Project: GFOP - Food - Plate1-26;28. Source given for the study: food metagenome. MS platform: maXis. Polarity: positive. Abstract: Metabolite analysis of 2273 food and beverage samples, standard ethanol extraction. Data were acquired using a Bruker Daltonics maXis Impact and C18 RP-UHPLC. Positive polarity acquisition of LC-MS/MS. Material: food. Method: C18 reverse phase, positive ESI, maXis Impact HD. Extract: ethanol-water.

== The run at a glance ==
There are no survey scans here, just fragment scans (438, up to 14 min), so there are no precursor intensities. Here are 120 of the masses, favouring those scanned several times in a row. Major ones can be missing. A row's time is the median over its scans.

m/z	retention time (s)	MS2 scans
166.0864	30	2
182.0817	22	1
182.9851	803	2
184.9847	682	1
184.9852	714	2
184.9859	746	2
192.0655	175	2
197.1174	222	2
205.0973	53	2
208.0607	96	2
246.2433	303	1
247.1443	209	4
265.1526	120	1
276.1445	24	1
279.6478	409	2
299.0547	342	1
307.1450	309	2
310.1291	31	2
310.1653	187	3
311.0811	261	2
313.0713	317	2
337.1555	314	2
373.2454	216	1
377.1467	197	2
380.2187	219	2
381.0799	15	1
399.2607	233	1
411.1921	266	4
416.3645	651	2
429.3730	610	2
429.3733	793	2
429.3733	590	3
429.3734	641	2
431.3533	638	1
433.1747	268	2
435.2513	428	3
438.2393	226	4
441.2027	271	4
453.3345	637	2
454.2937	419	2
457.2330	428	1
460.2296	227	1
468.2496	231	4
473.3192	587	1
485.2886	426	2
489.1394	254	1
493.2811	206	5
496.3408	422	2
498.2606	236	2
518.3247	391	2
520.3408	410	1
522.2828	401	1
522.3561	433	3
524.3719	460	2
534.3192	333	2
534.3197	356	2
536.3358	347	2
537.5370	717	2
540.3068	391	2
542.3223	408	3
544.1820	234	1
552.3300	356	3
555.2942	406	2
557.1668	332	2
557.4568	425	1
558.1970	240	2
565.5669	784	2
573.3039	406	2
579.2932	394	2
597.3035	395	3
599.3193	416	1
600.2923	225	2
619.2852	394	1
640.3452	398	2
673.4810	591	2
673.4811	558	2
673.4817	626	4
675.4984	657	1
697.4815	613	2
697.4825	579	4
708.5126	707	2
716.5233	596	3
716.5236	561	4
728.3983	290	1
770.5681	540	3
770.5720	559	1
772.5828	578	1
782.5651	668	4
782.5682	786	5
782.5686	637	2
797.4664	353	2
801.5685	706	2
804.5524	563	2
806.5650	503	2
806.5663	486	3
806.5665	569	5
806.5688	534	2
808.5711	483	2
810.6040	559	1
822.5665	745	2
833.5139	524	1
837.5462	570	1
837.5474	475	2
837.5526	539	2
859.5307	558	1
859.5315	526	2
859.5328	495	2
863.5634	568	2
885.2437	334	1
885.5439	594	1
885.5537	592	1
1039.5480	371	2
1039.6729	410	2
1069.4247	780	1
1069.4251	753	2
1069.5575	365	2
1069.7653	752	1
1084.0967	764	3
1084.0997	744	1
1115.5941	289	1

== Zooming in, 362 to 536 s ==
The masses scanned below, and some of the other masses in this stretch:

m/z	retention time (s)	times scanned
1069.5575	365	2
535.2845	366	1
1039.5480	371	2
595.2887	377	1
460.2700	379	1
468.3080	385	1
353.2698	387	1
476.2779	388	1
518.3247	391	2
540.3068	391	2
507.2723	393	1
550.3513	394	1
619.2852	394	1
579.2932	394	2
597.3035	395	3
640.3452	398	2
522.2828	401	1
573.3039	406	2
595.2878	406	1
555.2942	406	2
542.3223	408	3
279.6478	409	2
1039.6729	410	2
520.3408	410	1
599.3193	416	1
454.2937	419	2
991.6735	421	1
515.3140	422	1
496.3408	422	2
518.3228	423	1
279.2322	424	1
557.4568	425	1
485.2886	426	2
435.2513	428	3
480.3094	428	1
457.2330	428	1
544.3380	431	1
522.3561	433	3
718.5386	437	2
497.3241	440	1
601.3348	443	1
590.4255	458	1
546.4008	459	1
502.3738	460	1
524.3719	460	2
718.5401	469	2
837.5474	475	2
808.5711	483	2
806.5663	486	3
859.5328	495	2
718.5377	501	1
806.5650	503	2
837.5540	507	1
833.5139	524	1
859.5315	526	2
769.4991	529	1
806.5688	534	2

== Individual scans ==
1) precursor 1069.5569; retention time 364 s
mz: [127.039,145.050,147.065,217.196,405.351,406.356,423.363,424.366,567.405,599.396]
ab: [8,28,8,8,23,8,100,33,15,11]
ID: [M+H]+ of C54H84O21; probably Soyasaponin bg, CC1=C(O)C(=O)CC(OC2CC(C)(C)CC3C4=CCC5C6(C)CCC(OC7OC(C(=O)O)C(O)C(O)C7OC7OC(CO)C(O)C(O)C7OC7OC(C)C(O)C(O)C7O)C(C)(CO)C6CCC5(C)C4(C)CCC23C)O1 or a near isomer. Estimated probability 0.72.
Annotated peaks: 127.039: C6H7O3+; 145.050: C6H9O4+; 147.065: C6H11O4+; 217.196: C16H25+; 405.351: C30H45+; 423.363: C30H47O+; 599.396: C36H55O7+

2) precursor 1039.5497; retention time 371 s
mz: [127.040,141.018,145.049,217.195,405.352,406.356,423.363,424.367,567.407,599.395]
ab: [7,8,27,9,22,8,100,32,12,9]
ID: [M+H]+ of C53H82O20; probably 3-Rha(1-2)Ara(1-2)GluA-22-DDMP Soyasaponenol B (NMR), CC1=C(O)C(=O)CC(OC2CC(C)(C)CC3C4=CCC5C6(C)CCC(OC7OC(C(=O)O)C(O)C(O)C7OC7OCC(O)C(O)C7OC7OC(C)C(O)C(O)C7O)C(C)(CO)C6CCC5(C)C4(C)CCC23C)O1 or a near isomer. Estimated probability 0.80. Likely class: Organooxygen compounds.
Annotated peaks: 127.040: C6H7O3+; 141.018: C6H5O4+; 145.049: C6H9O4+; 217.195: C16H25+; 405.352: C30H45+; 423.363: C30H47O+; 599.395: C36H55O7+

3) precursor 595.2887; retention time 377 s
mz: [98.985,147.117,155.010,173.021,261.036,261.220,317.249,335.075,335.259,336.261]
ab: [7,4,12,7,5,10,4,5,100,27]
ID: Likely the lipid LPI 18:3 (C27H47O12P, [M+H]+). Estimated probability 0.78.
Annotated peaks: 98.985: H4O4P+; 147.117: C11H15+; 155.010: C3H8O5P+; 173.021: C3H10O6P+; 335.075: C9H20O11P+; 335.259: C21H35O3+

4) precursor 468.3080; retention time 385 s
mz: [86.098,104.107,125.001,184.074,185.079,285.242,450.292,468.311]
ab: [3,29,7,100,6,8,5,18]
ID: [M+H]+ of LPC 14:0, C22H46NO7P (rule-based lipid annotation).
Annotated peaks: 104.107: C5H14NO+; 125.001: C2H6O4P+; 184.074: C5H15NO4P+; 285.242: C17H33O3+; 468.311: precursor

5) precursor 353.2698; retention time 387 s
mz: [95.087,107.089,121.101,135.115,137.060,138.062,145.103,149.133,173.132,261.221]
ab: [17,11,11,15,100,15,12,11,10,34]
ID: C21H37O4+; most likely C21H36O4 as [M+H]+. No structure assigned. Estimated probability 0.91. Likely class: Fatty Acyls. A better scan would help confirm this.
Annotated peaks: 121.101: C9H13+; 137.060: C8H9O2+; 149.133: C11H17+; 173.132: C13H17+; 261.221: C18H29O+

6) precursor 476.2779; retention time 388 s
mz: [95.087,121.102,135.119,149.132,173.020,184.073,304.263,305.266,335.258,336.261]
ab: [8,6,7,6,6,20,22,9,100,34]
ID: Ion formula C23H43NO7P+; adduct and structure open. Estimated probability 1.00. Likely class: Glycerophospholipids.
Annotated peaks: 121.102: C9H13+; 149.132: C11H17+; 184.073: C5H15NO4P+; 304.263: C20H34NO+; 335.258: C21H35O3+

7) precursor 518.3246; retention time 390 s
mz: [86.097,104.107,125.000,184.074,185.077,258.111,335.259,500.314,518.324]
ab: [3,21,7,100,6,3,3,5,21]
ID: Lipid: LPC 18:3 (C26H48NO7P, [M+H]+). Double-bond position and branching are not determined.
Annotated peaks: 104.107: C5H14NO+; 125.000: C2H6O4P+; 184.074: C5H15NO4P+; 500.314: C26H47NO6P+; 518.324: precursor

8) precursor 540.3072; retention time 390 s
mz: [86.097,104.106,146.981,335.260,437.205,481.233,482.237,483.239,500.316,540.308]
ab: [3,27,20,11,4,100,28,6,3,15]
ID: Appears at about the same time as scan 7, and the two masses fit one molecule, C26H48NO7P, as [M+H]+ there and [M+Na]+ here. So this ion is probably C26H48NNaO7P+.
Annotated peaks: 104.106: C5H14NO+; 146.981: C2H5NaO4P+; 335.260: C21H35O3+; 481.233: C23H39NaO7P+; 540.308: precursor

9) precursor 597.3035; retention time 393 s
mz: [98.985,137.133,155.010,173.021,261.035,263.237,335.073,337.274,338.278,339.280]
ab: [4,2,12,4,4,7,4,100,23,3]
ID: Tentatively the lipid LPI 18:2 (C27H49O12P, [M+H]+). Estimated probability 0.67.
Annotated peaks: 155.010: C3H8O5P+; 173.021: C3H10O6P+; 263.237: C18H31O+; 337.274: C21H37O3+

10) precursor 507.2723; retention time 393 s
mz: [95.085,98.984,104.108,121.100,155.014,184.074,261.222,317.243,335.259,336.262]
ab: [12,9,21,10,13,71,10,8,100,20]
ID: Low-mass fragments fit 95.085 C7H11+. Formula: undetermined. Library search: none.

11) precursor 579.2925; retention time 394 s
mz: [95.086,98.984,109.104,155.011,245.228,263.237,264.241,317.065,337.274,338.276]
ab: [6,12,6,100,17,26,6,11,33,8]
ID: Best ion formula, uncertain: C27H48O11P+. Estimated probability 0.80. Likely class: Glycerophospholipids.
Annotated peaks: 95.086: C7H11+; 98.984: H4O4P+; 155.011: C3H8O5P+; 245.228: C18H29+; 263.237: C18H31O+; 317.065: C16H13O7+; 337.274: C21H37O3+

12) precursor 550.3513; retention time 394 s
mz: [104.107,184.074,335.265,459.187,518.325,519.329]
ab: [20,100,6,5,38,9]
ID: Ion formula C27H53NO8P+; adduct and structure open. Estimated probability 0.99. Likely class: Glycerophospholipids.
Annotated peaks: 104.107: C5H14NO+; 184.074: C5H15NO4P+; 518.325: C26H49NO7P+

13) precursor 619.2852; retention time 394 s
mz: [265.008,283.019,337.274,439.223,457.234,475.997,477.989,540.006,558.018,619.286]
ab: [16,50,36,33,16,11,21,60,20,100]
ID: Elutes with scan 9, and the two masses fit one molecule, C27H49O12P, as [M+H]+ there and [M+Na]+ here. So this ion is probably C27H49NaO12P+.

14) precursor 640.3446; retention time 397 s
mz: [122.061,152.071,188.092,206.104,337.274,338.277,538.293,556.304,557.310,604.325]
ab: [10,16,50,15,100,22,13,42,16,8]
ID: C29H55NO12P+; most likely C29H54NO12P as [M+H]+. No structure assigned. Estimated probability 0.98. Likely class: Glycerophospholipids.
Annotated peaks: 152.071: C8H10NO2+; 188.092: C8H14NO4+; 337.274: C21H37O3+; 538.293: C28H45NO7P+; 556.304: C28H47NO8P+; 604.325: C29H51NO10P+
Structure candidates for C29H54NO12P [M+H]+, most likely first: CCCCCC=CCC=CCCCCCCCC(=O)OCC(O)COP(=O)(O)OCCNCC1(O)OCC(O)C(O)C1O 44%; CCCCCC=CCC=CCCCCCCCC(=O)OC(CO)COP(=O)(O)OCCNCC1(O)OCC(O)C(O)C1O 27%; Hexosyl LPE 18:2, CCCCCC=CCC=CCCCCCCCC(=O)OC(CO)COP(=O)(O)OCCNC1OC(CO)C(O)C(O)C1O 6%; something else 23%

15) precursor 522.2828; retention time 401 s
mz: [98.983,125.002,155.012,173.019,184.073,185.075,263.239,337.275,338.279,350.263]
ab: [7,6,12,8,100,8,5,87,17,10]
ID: Tentatively the lipid LPS 18:2 (C24H44NO9P, [M+H]+). Estimated probability 0.66.
Annotated peaks: 98.983: H4O4P+; 184.073: C5H15NO4P+; 337.275: C21H37O3+

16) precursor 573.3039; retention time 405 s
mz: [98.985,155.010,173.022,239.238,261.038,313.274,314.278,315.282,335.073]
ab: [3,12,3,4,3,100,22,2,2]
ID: Likely the lipid LPI 16:0 (C25H49O12P, [M+H]+). Estimated probability 0.90.
Annotated peaks: 155.010: C3H8O5P+; 239.238: C16H31O+; 313.274: C19H37O3+

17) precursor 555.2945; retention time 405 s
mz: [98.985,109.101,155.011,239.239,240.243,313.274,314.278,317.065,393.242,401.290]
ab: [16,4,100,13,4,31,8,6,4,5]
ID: Appears at about the same time as scan 16, and the two masses fit one molecule, C25H49O12P, as [M+H]+ there and [M+H-H2O]+ here. Likely the lipid LPI 16:0 (C25H49O12P, [M+H-H2O]+). Estimated probability 0.74.
Annotated peaks: 98.985: H4O4P+; 109.101: C8H13+; 155.011: C3H8O5P+; 313.274: C19H37O3+; 317.065: C9H18O10P+; 401.290: C22H41O6+

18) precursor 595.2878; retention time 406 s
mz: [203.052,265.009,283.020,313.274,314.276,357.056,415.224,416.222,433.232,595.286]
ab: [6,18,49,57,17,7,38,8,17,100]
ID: Comes out with scan 16, and the two masses fit one molecule, C25H49O12P, as [M+H]+ there and [M+Na]+ here. Likely the lipid LPI 16:0 (C25H49O12P, [M+Na]+). Estimated probability 0.82.
Annotated peaks: 265.009: C6H11NaO8P+; 283.020: C6H13NaO9P+; 313.274: C19H37O3+; 357.056: C9H19NaO11P+; 415.224: C19H37NaO6P+; 433.232: C19H39NaO7P+; 595.286: precursor

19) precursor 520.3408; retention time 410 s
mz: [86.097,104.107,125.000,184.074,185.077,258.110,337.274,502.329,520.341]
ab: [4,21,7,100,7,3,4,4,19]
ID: lysophosphatidylcholine; LPC 18:2; C26H50NO7P; [M+H]+.
Annotated peaks: 104.107: C5H14NO+; 125.000: C2H6O4P+; 184.074: C5H15NO4P+; 502.329: C26H49NO6P+; 520.341: precursor

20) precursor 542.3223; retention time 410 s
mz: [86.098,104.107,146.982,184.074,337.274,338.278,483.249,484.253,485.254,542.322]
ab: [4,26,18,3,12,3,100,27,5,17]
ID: Elutes with scan 19, and the two masses fit one molecule, C26H50NO7P, as [M+H]+ there and [M+Na]+ here. So this ion is probably C26H50NNaO7P+.
Annotated peaks: 86.098: C5H12N+; 104.107: C5H14NO+; 146.982: C2H5NaO4P+; 337.274: C21H37O3+; 483.249: C23H41NaO7P+; 542.322: precursor

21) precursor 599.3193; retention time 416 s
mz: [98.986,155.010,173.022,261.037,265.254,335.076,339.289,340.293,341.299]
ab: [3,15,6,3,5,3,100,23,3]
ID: C27H52O12P+; most likely C27H51O12P as [M+H]+. No structure assigned. Estimated probability 0.99. Likely class: Glycerophospholipids.
Annotated peaks: 173.022: C3H10O6P+; 265.254: C18H33O+; 339.289: C21H39O3+

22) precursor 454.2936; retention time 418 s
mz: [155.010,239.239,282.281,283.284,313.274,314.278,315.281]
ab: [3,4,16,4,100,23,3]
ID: Lipid: LPE 16:0 (C21H44NO7P, [M+H]+). The spectrum gives chain length, not branching or attachment site.
Annotated peaks: 313.274: C19H37O3+

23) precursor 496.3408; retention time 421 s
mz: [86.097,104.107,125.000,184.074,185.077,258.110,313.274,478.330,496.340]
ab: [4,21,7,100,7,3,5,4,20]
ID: lysophosphatidylcholine; LPC 16:0; C24H50NO7P; [M+H]+. The spectrum gives chain length, not branching or attachment site.
Annotated peaks: 86.097: C5H12N+; 104.107: C5H14NO+; 125.000: C2H6O4P+; 184.074: C5H15NO4P+; 313.274: C19H37O3+; 478.330: C24H49NO6P+; 496.340: precursor

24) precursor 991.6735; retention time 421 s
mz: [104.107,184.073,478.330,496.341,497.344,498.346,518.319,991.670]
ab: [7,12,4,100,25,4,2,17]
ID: Comes out with scan 23, and together they fit one molecule, C24H50NO7P, as [M+H]+ there and [2M+H]+ here. That would make the ion C48H101N2O14P2+.
Annotated peaks: 104.107: C5H14NO+; 184.073: C5H15NO4P+; 478.330: C24H49NO6P+; 496.341: C24H51NO7P+; 991.670: precursor

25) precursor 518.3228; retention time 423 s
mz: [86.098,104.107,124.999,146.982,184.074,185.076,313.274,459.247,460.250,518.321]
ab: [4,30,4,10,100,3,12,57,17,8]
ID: Comes out with scan 23, and together they fit one molecule, C24H50NO7P, as [M+H]+ there and [M+Na]+ here. That would make the ion C24H50NNaO7P+.
Annotated peaks: 104.107: C5H14NO+; 146.982: C2H5NaO4P+; 313.274: C19H37O3+; 459.247: C21H41NaO7P+

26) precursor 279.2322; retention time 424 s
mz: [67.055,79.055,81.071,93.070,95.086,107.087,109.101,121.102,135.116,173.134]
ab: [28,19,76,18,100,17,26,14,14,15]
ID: Ion formula C18H31O2+; adduct and structure open. Estimated probability 1.00. Likely class: Fatty Acyls.
Annotated peaks: 79.055: C6H7+; 81.071: C6H9+; 93.070: C7H9+; 95.086: C7H11+; 107.087: C8H11+; 109.101: C8H13+; 121.102: C9H13+

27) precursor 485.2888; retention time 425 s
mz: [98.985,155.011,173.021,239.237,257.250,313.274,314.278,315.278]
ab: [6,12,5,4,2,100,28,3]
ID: [M+H]+ of LPG 16:0, C22H45O9P; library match, given at the level the spectrum supports. Class: lysophosphatidylglycerol.
Annotated peaks: 155.011: C3H8O5P+; 173.021: C3H10O6P+; 239.237: C16H31O+; 313.274: C19H37O3+

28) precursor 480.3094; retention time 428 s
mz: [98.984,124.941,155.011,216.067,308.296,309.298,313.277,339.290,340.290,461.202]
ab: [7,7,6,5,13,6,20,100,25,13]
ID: Fragments are those of a lysophosphatidylethanolamine. Mass fits LPE 18:1, C23H46NO7P, as [M+H]+.
Annotated peaks: 98.984: H4O4P+; 155.011: C3H8O5P+; 308.296: C20H38NO+; 313.277: C22H35N+•; 339.290: C21H39O3+

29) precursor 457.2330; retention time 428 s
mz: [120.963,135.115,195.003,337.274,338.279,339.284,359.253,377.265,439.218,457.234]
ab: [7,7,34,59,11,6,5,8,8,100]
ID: Ion formula C21H39NaO7P+; adduct and structure open. A better scan would help confirm this.

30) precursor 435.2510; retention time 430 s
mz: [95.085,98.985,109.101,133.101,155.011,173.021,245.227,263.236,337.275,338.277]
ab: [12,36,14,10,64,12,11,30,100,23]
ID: Tentatively the lipid LPA 18:2 (C21H39O7P, [M+H]+). Estimated probability 0.57.
Annotated peaks: 95.085: C7H11+; 98.985: H4O4P+; 109.101: C8H13+; 133.101: C10H13+; 155.011: C3H8O5P+; 173.021: C3H10O6P+; 245.227: C18H29+; 263.236: C18H31O+; 337.275: C21H37O3+

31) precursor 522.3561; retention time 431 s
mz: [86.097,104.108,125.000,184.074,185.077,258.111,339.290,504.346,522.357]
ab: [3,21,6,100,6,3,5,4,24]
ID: Level 3: LPC 18:1 | C26H52NO7P | [M+H]+. The chain is known only by its carbons and double bonds.
Annotated peaks: 104.108: C5H14NO+; 125.000: C2H6O4P+; 184.074: C5H15NO4P+; 339.290: C21H39O3+; 504.346: C26H51NO6P+; 522.357: precursor

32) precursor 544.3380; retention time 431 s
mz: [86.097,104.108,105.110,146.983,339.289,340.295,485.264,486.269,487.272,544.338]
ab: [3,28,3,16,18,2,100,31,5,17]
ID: Comes out with scan 31, and the two masses fit one molecule, C26H52NO7P, as [M+H]+ there and [M+Na]+ here. So this ion is probably C26H52NNaO7P+.
Annotated peaks: 104.108: C5H14NO+; 146.983: C2H5NaO4P+; 485.264: C23H43NaO7P+; 544.338: precursor

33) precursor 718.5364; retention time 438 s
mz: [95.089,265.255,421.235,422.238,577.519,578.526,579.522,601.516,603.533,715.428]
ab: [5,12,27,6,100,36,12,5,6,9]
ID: PE 34:1, C39H76NO8P, [M+H]+; phosphatidylethanolamine by its class-specific fragments.
Annotated peaks: 421.235: C20H38O7P+; 577.519: C37H69O4+; 578.526: C33H73NO4P+

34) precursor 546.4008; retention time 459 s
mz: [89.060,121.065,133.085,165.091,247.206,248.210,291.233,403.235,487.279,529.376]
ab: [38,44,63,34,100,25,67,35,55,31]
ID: Tentatively CCCCCCCCCc1ccc(OCCOCCOCCOCCOCCOCCOCCO)cc1 or a related isomer (C29H52O8, [M+NH4]+). Estimated probability 0.52.
Annotated peaks: 121.065: C8H9O+; 165.091: C10H13O2+; 247.206: C17H27O+; 291.233: C19H31O2+; 403.235: C20H35O8+; 529.376: C29H53O8+
Structure candidates for C29H52O8 [M+NH4]+, most likely first: CCCCCCCCCc1ccc(OCCOCCOCCOCCOCCOCCOCCO)cc1 24%; CCCCCCC(C)(C)c1ccc(OCCOCCOCCOCCOCCOCCOCCO)cc1 21%; CCCCCCCCCc1ccccc1OCCOCCOCCOCCOCCOCCOCCO 4%; something else 51%

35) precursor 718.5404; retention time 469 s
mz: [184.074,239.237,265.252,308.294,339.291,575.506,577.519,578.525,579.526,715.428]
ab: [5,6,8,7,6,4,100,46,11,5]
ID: Ion formula C39H77NO8P+; adduct and structure open. Estimated probability 1.00. Likely class: Glycerophospholipids.
Annotated peaks: 184.074: C5H15NO4P+; 239.237: C16H31O+; 265.252: C18H33O+; 308.294: C20H38NO+; 339.291: C21H39O3+; 575.506: C37H67O4+; 577.519: C37H69O4+

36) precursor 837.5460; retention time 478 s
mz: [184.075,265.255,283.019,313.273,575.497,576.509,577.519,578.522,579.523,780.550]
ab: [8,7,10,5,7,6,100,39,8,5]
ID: C43H82O13P+; most likely C43H81O13P as [M+H]+. No structure assigned. Estimated probability 0.97. Likely class: Glycerophospholipids.
Annotated peaks: 313.273: C19H37O3+; 577.519: C37H69O4+

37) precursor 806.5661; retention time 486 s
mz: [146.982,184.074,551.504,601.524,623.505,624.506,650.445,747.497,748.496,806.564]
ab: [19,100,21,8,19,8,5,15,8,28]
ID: C46H81NO8P+; most likely C46H80NO8P as [M+H]+. No structure assigned. Estimated probability 0.87. Likely class: Glycerophospholipids. A better scan would help confirm this.
Annotated peaks: 184.074: C5H15NO4P+; 551.504: C35H67O4+; 747.497: C43H72O8P+; 806.564: precursor

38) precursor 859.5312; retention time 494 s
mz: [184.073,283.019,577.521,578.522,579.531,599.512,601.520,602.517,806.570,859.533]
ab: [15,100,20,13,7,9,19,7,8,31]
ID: C43H81NaO13P+; most likely C43H81O13P as [M+Na]+. No structure assigned. Estimated probability 0.92. Likely class: Glycerophospholipids.
Annotated peaks: 283.019: C6H13NaO9P+; 577.521: C37H69O4+; 579.531: C35H72NaO4+; 859.533: precursor

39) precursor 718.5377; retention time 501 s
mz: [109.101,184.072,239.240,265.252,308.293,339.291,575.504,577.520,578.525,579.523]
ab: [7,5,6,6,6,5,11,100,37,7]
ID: Ion formula C39H77NO8P+; adduct and structure open. Estimated probability 1.00. Likely class: Glycerophospholipids.
Annotated peaks: 109.101: C8H13+; 265.252: C18H33O+; 339.291: C21H39O3+; 575.504: C37H67O4+; 577.520: C37H69O4+

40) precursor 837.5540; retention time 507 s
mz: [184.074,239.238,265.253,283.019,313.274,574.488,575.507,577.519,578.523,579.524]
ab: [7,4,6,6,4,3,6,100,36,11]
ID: C43H82O13P+; most likely C43H81O13P as [M+H]+. No structure assigned. Estimated probability 0.98. Likely class: Glycerophospholipids.
Annotated peaks: 239.238: C16H31O+; 265.253: C18H33O+; 313.274: C19H37O3+; 577.519: C37H69O4+

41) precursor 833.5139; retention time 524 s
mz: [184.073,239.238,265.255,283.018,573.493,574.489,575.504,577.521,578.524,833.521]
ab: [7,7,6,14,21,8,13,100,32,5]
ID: C43H78O13P+; most likely C43H77O13P as [M+H]+. No structure assigned. Estimated probability 0.87. Likely class: Glycerophospholipids.
Annotated peaks: 239.238: C16H31O+; 575.504: C37H67O4+; 577.521: C37H69O4+

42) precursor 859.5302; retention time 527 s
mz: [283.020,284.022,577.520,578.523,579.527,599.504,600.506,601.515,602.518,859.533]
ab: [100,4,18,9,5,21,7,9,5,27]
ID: C43H81NaO13P+; most likely C43H81O13P as [M+Na]+. No structure assigned. Estimated probability 0.95. Likely class: Glycerophospholipids.
Annotated peaks: 283.020: C6H13NaO9P+; 601.515: C37H70NaO4+; 859.533: precursor

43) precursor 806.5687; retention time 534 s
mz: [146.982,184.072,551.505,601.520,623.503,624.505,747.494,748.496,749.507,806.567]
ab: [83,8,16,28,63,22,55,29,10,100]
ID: Best ion formula, uncertain: C44H82NNaO8P+. Estimated probability 0.74. Likely class: Glycerophospholipids.
Annotated peaks: 146.982: C2H5NaO4P+; 551.505: C35H67O4+; 747.494: C41H73NaO8P+; 806.567: precursor

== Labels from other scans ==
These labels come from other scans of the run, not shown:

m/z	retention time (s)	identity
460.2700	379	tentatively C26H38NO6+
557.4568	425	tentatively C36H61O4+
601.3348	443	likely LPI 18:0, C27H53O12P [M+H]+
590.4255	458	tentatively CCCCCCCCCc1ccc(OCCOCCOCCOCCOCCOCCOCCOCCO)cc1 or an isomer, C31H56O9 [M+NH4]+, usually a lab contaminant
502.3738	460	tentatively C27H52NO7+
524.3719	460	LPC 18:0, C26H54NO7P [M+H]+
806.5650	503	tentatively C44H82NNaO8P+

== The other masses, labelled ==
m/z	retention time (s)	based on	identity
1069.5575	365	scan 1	likely Soyasaponin bg or an isomer, C54H84O21 [M+H]+
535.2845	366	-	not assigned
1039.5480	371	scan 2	likely 3-Rha(1-2)Ara(1-2)GluA-22-DDMP Soyasaponenol B (NMR) or an isomer, C53H82O20 [M+H]+
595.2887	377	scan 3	likely LPI 18:3, C27H47O12P [M+H]+
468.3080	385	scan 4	LPC 14:0, C22H46NO7P [M+H]+
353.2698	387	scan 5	probably C21H36O4 [M+H]+
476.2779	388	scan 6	C23H43NO7P+
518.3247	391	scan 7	LPC 18:3, C26H48NO7P [M+H]+
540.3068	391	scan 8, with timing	probably [M+Na]+ of the molecule that gives 518.3247 (LPC 18:3)
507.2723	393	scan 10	not assigned
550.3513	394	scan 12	C27H53NO8P+
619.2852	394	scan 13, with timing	probably [M+Na]+ of the molecule that gives 597.3035 (tentatively LPI 18:2)
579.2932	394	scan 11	tentatively C27H48O11P+
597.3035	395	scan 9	tentatively LPI 18:2, C27H49O12P [M+H]+
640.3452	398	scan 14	probably C29H54NO12P [M+H]+
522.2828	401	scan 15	tentatively LPS 18:2, C24H44NO9P [M+H]+
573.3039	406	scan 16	likely LPI 16:0, C25H49O12P [M+H]+
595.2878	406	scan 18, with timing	probably [M+Na]+ of the molecule that gives 573.3039 (likely LPI 16:0)
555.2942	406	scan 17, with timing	probably [M+H-H2O]+ of the molecule that gives 573.3039 (likely LPI 16:0)
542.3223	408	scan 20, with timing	probably [M+Na]+ of the molecule that gives 520.3408 (LPC 18:2)
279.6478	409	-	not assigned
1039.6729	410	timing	probably [2M+H]+ of the molecule that gives 520.3408 (LPC 18:2)
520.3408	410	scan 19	LPC 18:2, C26H50NO7P [M+H]+
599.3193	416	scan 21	probably C27H51O12P [M+H]+
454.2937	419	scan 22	LPE 16:0, C21H44NO7P [M+H]+
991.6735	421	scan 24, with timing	probably [2M+H]+ of the molecule that gives 496.3408 (LPC 16:0)
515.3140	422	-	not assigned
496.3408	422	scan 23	LPC 16:0, C24H50NO7P [M+H]+
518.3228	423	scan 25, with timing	probably [M+Na]+ of the molecule that gives 496.3408 (LPC 16:0)
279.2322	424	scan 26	C18H31O2+
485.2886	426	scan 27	putatively LPG 16:0, C22H45O9P [M+H]+
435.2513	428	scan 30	tentatively LPA 18:2, C21H39O7P [M+H]+
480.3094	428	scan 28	LPE 18:1, C23H46NO7P [M+H]+
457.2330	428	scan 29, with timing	probably [M+Na]+ of the molecule that gives 435.2513 (tentatively LPA 18:2)
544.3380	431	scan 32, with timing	probably [M+Na]+ of the molecule that gives 522.3561 (LPC 18:1)
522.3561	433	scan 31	LPC 18:1, C26H52NO7P [M+H]+
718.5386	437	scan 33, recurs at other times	PE 34:1, C39H76NO8P [M+H]+ (perhaps background, or a peak's tail)
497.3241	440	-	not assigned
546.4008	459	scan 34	tentatively CCCCCCCCCc1ccc(OCCOCCOCCOCCOCCOCCOCCO)cc1 or an isomer, C29H52O8 [M+NH4]+, usually a lab contaminant
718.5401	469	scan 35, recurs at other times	C39H77NO8P+ (perhaps background, or a peak's tail)
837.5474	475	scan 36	probably C43H81O13P [M+H]+
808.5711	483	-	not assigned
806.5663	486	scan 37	probably C46H80NO8P [M+H]+
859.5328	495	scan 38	probably C43H81O13P [M+Na]+
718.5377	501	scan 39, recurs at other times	C39H77NO8P+ (perhaps background, or a peak's tail)
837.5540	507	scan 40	probably C43H81O13P [M+H]+
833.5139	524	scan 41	probably C43H77O13P [M+H]+
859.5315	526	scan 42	probably C43H81O13P [M+Na]+
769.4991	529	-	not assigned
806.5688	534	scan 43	tentatively C44H82NNaO8P+

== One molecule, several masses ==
- At 391 s, 2 masses probably come from one molecule, LPC 18:3 (C26H48NO7P): 518.3247 [M+H]+ and 540.3068 [M+Na]+.
- At 395 s, 2 masses probably come from one molecule, tentatively LPI 18:2 (C27H49O12P): 597.3035 [M+H]+ and 619.2852 [M+Na]+.
- At 406 s, 3 masses probably come from one molecule, likely LPI 16:0 (C25H49O12P): 573.3039 [M+H]+, 595.2878 [M+Na]+ and 555.2942 [M+H-H2O]+.
- At 410 s, 3 masses probably come from one molecule, LPC 18:2 (C26H50NO7P): 520.3408 [M+H]+, 542.3223 [M+Na]+ and 1039.6729 [2M+H]+.
- At 422 s, 3 masses probably come from one molecule, LPC 16:0 (C24H50NO7P): 496.3408 [M+H]+, 518.3228 [M+Na]+ and 991.6735 [2M+H]+.
- At 428 s, 2 masses probably come from one molecule, tentatively LPA 18:2 (C21H39O7P): 435.2513 [M+H]+ and 457.2330 [M+Na]+.
- At 433 s, 2 masses probably come from one molecule, LPC 18:1 (C26H52NO7P): 522.3561 [M+H]+ and 544.3380 [M+Na]+.